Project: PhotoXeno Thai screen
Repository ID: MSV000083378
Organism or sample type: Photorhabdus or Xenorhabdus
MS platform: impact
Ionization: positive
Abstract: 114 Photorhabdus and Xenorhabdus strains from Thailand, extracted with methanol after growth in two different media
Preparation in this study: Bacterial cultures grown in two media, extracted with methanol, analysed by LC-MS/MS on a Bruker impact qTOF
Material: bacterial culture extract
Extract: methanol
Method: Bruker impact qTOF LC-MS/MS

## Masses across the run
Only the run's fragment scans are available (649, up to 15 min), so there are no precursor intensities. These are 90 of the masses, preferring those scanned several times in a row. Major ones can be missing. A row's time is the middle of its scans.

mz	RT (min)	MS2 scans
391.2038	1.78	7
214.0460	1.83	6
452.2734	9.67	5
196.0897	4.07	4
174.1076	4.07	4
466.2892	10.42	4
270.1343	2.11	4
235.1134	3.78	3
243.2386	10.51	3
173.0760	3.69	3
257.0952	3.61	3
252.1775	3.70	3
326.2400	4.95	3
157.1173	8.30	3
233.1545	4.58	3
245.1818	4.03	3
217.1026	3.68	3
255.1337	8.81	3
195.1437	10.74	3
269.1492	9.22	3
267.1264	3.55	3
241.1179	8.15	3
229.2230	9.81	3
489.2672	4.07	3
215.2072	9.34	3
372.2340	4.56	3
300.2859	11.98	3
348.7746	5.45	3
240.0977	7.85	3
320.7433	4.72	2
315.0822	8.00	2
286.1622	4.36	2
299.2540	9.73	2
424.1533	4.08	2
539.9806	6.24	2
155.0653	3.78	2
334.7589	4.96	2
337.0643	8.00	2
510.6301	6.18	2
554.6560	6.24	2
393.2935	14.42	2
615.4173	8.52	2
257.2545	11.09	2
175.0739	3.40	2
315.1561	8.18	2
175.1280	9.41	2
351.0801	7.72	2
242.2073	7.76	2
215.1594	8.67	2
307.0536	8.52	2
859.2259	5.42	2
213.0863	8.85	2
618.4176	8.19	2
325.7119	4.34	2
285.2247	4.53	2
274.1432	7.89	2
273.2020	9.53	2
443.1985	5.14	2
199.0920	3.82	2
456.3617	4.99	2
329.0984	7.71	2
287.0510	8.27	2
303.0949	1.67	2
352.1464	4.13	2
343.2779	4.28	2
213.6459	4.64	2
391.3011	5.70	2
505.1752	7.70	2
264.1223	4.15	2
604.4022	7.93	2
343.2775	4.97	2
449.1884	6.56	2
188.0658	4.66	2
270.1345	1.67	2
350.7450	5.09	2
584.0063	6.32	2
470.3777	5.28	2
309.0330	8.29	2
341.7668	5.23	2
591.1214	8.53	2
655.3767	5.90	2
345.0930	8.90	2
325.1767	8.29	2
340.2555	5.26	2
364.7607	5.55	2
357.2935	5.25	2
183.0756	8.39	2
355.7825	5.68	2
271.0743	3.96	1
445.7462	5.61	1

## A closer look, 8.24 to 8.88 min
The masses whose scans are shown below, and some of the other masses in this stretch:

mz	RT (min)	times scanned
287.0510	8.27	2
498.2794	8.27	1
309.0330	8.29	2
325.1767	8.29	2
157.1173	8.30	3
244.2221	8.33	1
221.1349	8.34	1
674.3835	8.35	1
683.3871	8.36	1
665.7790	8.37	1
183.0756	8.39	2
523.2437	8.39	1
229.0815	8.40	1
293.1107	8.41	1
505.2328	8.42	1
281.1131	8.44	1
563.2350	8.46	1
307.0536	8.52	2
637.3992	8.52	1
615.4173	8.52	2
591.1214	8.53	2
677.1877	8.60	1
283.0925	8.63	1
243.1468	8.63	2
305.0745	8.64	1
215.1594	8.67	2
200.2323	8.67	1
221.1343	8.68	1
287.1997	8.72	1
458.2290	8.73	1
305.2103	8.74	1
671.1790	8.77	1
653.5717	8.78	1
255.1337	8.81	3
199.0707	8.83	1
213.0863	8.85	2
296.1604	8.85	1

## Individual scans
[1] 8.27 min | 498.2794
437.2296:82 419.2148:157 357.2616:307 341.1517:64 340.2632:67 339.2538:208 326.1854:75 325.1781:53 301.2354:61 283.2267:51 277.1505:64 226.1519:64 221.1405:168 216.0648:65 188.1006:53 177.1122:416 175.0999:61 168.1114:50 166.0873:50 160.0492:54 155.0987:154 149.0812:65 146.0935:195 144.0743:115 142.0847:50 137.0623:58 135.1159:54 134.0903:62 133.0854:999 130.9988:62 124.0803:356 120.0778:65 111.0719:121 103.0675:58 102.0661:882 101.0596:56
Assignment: Neutral losses: C2H8NO4P to 357.2616. Small ions: 144.0743 C5H10N3O2+.

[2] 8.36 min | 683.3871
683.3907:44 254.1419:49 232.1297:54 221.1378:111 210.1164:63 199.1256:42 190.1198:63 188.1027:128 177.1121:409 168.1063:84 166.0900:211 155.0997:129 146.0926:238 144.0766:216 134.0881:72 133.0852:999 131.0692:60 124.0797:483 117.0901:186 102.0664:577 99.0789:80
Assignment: Best ion formula, uncertain: C31H64KO13+. Estimated probability 0.51.
Ranked candidates for C31H64O13 [M+K]+: CC(CO)OCC(C)OCC(C)OCC(C)OCC(C)OCC(C)OCC(C)OCCOCCOCCOCCOCCO (in silico): 8% | CC(O)COC(C)COC(C)COC(C)COC(C)COC(C)COC(C)COCCOCCOCCOCCOCCO (in silico): 3% | not listed: 89%
Assigned peaks: 683.3907 C31H64KO13+ precursor | 221.1378 C10H21O5+ | 131.0692 C6H11O3+ | 117.0901 C6H13O2+ | 99.0789 C6H11O+

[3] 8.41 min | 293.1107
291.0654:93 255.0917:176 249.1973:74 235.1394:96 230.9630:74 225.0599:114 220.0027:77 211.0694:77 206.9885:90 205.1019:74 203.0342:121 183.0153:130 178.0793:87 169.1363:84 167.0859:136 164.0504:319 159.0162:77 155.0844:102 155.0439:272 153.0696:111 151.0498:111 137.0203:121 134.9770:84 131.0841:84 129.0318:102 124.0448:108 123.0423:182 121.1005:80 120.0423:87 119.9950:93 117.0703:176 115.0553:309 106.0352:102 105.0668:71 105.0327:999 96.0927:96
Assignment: Candidate ion formulas, none certain: C14H17N2O5+, score 0.54. Top candidate: [M+H]+ of C14H16N2O5. Under C14H17N2O5+: peaks explained: 211.0694 C9H11N2O4+, 203.0342 C11H7O4+, 167.0859 C13H11+, 155.0844 C12H11+, 155.0439 C6H7N2O3+, 153.0696 C12H9+, 151.0498 C7H7N2O2+, 137.0203 C2H5N2O5+, 131.0841 C10H11+, 129.0318 C9H5O+, 123.0423 C7H7O2+, 121.1005 C9H13+, 120.0423 C7H6NO+, 117.0703 C9H9+, 115.0553 C9H7+, 105.0668 C3H9N2O2+, 105.0327 C7H5O+.

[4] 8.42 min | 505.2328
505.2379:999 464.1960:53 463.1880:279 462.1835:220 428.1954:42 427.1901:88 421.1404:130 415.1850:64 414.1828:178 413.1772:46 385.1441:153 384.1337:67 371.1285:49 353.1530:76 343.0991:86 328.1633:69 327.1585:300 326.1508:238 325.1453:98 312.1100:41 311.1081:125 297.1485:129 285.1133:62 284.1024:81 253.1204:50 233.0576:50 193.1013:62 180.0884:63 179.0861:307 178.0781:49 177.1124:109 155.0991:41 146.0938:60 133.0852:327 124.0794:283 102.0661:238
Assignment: Neutral losses: C3H6 to 463.1880, C6H6 to 427.1901. Candidate ion formulas, none certain: C34H33O4+, score 0.28.

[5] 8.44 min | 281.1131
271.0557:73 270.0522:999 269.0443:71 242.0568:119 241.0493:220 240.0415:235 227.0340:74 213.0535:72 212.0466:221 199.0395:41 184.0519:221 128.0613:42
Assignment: Reads as metal adduct ion. Estimated probability 0.71.

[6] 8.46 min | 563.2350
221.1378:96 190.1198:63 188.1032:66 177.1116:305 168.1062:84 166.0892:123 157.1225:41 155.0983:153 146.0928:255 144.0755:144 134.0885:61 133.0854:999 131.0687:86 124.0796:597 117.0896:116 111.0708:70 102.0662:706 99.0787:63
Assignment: C32H33F2N2O5+ fits the precursor's mass; [M+H]+ of C32H32F2N2O5. Structure not assigned.
Assigned peaks: 190.1198 C12H16NO+ | 157.1225 C9H17O2+ | 131.0687 C6H11O3+ | 117.0896 C6H13O2+ | 111.0708 C3H9F2N2+ | 99.0787 C6H11O+

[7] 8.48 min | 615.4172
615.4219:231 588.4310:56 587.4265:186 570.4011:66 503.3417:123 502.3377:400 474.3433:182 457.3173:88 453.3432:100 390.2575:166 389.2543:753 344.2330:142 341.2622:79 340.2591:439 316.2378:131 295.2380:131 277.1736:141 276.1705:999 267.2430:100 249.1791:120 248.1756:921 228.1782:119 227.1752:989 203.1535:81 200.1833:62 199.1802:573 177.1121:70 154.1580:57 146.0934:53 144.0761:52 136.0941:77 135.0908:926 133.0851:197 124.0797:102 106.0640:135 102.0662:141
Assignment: [M+H]+ of C33H54N6O5; probably GameXPeptide F, CC(C)CC1NC(=O)C(Cc2ccc(N)cc2)NC(=O)C(CC(C)C)NC(=O)C(CC(C)C)NC(=O)C(CC(C)C)NC1=O or a near isomer. Estimated probability 0.73. Likely class: Carboxylic acids and derivatives.
Assigned peaks: 615.4219 C33H55N6O5+ precursor | 587.4265 C32H55N6O4+ (loss of CO) | 570.4011 C32H52N5O4+ (loss of CH3NO) | 389.2543 C21H33N4O3+ | 344.2330 C20H30N3O2+ | 316.2378 C19H30N3O+ | 267.2430 C16H31N2O+ | 248.1756 C14H22N3O+ | 227.1752 C12H23N2O2+ | 203.1535 C13H19N2+ | 199.1802 C11H23N2O+ | 154.1580 C10H20N+ | 144.0761 C5H10N3O2+ | 135.0908 C8H11N2+ | 106.0640 C7H8N+ | 102.0662 C3H8N3O+

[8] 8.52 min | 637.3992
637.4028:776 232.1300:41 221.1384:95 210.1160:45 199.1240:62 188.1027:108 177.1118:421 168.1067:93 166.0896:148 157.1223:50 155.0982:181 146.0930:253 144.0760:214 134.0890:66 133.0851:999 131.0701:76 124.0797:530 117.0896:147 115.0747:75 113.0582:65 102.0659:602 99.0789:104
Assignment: Appears at about the same time as scan 7, and the two masses fit one molecule, C33H54N6O5, as [M+H]+ there and [M+Na]+ here. Tentatively GameXPeptide F, CC(C)CC1NC(=O)C(Cc2ccc(N)cc2)NC(=O)C(CC(C)C)NC(=O)C(CC(C)C)NC(=O)C(CC(C)C)NC1=O or a related isomer (C33H54N6O5, [M+Na]+). Estimated probability 0.65. Likely class: Carboxylic acids and derivatives. This ion alone may not settle the call.
Assigned peaks: 637.4028 C33H54N6NaO5+ precursor | 210.1160 C5H16N5O4+ | 199.1240 C13H15N2+ | 157.1223 C9H17O2+ | 131.0701 C6H11O3+ | 117.0896 C6H13O2+ | 115.0747 C6H11O2+ | 102.0659 C3H8N3O+ | 99.0789 C6H11O+

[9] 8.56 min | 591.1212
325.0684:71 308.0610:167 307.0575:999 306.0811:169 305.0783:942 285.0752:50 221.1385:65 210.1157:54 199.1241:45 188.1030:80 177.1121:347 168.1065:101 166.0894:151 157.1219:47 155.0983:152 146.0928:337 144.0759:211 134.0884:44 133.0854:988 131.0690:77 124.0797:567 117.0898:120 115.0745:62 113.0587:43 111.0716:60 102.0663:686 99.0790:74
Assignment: Composition C32H24NaO10+; not identified further.

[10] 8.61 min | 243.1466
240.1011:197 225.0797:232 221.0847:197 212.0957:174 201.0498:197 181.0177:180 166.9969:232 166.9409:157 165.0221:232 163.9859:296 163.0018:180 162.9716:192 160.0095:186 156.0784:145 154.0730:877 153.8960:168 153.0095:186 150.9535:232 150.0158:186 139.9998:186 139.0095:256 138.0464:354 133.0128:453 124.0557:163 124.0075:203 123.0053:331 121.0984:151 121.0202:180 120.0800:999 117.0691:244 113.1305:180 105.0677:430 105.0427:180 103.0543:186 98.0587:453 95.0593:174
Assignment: Best ion formula, uncertain: C15H19N2O+. A better scan would help confirm this. Some main peaks are unassigned, so the spectrum may be mixed.

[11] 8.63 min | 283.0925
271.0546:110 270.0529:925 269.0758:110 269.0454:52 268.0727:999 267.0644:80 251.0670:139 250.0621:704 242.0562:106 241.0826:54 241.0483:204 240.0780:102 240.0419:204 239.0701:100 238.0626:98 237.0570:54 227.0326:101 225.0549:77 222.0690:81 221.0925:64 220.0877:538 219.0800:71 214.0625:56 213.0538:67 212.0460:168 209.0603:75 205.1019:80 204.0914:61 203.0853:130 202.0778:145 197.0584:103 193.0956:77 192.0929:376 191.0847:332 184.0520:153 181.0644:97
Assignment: Neutral losses: C3H6 to 241.0483, C4H8 to 227.0326.

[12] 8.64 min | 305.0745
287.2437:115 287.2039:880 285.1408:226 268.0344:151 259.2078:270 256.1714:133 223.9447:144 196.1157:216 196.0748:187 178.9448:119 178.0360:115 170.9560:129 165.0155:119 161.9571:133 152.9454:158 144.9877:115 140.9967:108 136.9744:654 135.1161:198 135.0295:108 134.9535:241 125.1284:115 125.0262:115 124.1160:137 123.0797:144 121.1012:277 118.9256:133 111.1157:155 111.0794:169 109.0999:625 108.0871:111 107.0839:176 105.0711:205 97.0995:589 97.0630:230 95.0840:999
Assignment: Small ions: 111.1157 C8H15+, 97.0995 C7H13+.

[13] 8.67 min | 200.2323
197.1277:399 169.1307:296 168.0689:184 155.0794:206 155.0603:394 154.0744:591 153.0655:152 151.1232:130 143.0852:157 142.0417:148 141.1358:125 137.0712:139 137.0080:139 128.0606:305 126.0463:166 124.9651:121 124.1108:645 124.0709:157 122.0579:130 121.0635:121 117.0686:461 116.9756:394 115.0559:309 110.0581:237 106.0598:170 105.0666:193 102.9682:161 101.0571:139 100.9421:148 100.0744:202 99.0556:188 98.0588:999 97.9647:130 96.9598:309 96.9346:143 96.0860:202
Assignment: Unknown.

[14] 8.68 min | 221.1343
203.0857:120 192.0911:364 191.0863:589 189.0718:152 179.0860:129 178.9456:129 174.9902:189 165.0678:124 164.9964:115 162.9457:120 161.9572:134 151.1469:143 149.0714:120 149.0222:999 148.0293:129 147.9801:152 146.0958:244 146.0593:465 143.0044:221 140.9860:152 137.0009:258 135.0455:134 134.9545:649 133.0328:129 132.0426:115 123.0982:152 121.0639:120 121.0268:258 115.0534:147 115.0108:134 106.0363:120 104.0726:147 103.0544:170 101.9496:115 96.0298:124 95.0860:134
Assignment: Neutral losses: C3H6 to 179.0860. Small ions: 95.0860 C7H11+.

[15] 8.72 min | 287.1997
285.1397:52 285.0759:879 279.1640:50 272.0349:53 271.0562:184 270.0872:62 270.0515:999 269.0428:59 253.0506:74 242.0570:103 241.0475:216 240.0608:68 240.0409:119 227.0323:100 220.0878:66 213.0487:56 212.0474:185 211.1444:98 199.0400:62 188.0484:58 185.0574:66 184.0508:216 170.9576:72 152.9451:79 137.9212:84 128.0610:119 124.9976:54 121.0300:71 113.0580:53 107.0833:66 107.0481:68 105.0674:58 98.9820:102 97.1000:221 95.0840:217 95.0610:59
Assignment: Small ions: 97.1000 C7H13+, 95.0610 C5H7N2+.

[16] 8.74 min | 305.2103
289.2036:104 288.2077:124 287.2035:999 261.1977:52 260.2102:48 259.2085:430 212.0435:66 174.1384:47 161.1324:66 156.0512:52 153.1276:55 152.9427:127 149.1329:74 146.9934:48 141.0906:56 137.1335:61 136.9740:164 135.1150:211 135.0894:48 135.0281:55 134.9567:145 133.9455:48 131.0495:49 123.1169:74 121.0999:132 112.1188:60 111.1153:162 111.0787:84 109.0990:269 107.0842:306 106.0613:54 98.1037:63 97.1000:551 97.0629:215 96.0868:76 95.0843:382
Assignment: Best ion formula, uncertain: C19H29O3+. A better scan would help confirm this. Estimated probability 0.80.
Assigned peaks: 161.1324 C12H17+ | 153.1276 C10H17O+ | 149.1329 C11H17+ | 141.0906 C8H13O2+ | 137.1335 C10H17+ | 135.1150 C10H15+ | 131.0495 C9H7O+ | 123.1169 C9H15+ | 121.0999 C9H13+ | 111.1153 C8H15+ | 111.0787 C7H11O+ | 109.0990 C8H13+ | 107.0842 C8H11+ | 97.1000 C7H13+ | 97.0629 C6H9O+ | 95.0843 C7H11+

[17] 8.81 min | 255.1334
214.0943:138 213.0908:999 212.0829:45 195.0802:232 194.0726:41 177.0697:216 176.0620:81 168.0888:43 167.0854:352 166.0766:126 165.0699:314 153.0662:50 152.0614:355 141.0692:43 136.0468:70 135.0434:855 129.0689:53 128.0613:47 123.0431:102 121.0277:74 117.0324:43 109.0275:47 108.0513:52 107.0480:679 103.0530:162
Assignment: Candidate ion formulas, none certain: C17H19O2+, score 0.37.

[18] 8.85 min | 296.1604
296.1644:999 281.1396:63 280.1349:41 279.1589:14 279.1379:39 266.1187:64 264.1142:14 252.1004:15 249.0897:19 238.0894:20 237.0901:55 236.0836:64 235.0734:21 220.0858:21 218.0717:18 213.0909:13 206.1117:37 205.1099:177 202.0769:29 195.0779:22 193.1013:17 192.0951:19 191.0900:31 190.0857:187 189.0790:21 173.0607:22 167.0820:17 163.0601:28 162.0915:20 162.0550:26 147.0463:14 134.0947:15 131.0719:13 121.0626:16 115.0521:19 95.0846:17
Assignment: Candidate ion formulas, none certain: C19H22NO2+, score 0.47.

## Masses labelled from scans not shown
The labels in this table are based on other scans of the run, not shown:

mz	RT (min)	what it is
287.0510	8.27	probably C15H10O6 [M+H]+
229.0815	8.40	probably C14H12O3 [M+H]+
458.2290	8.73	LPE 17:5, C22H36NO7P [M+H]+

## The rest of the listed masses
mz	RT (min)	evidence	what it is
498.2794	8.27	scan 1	unassigned
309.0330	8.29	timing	probably [M+Na]+ of the molecule that gives 287.0510 (C15H10O6)
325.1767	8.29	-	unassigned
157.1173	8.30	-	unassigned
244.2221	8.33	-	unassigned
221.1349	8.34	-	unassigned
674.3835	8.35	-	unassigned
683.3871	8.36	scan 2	tentatively C31H64KO13+
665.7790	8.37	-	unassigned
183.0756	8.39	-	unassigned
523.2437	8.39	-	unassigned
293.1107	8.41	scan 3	unassigned
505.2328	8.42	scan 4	unassigned
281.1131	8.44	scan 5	probably a metal adduct ion
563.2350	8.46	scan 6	probably C32H32F2N2O5 [M+H]+
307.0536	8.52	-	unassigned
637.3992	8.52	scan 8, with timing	probably [M+Na]+ of the molecule that gives 615.4173 (likely GameXPeptide F or an isomer)
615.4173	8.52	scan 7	likely GameXPeptide F or an isomer, C33H54N6O5 [M+H]+
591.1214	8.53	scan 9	probably C32H24NaO10+
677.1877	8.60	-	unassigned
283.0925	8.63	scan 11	unassigned
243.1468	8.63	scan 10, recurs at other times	tentatively C15H19N2O+ (the spectrum may be mixed) (perhaps background, or a peak's tail)
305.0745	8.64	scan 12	unassigned
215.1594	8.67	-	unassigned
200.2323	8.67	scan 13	unassigned
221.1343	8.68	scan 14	unassigned
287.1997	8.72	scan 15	unassigned
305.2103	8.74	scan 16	tentatively C19H29O3+
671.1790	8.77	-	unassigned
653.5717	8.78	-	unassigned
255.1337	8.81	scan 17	unassigned
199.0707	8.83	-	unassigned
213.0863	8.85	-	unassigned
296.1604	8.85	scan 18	unassigned

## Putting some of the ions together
- At 8.27 min, 2 masses probably come from one molecule, C15H10O6: 287.0510 [M+H]+ and 309.0330 [M+Na]+.
- At 8.52 min, 2 masses probably come from one molecule, likely GameXPeptide F or an isomer (C33H54N6O5): 615.4173 [M+H]+ and 637.3992 [M+Na]+.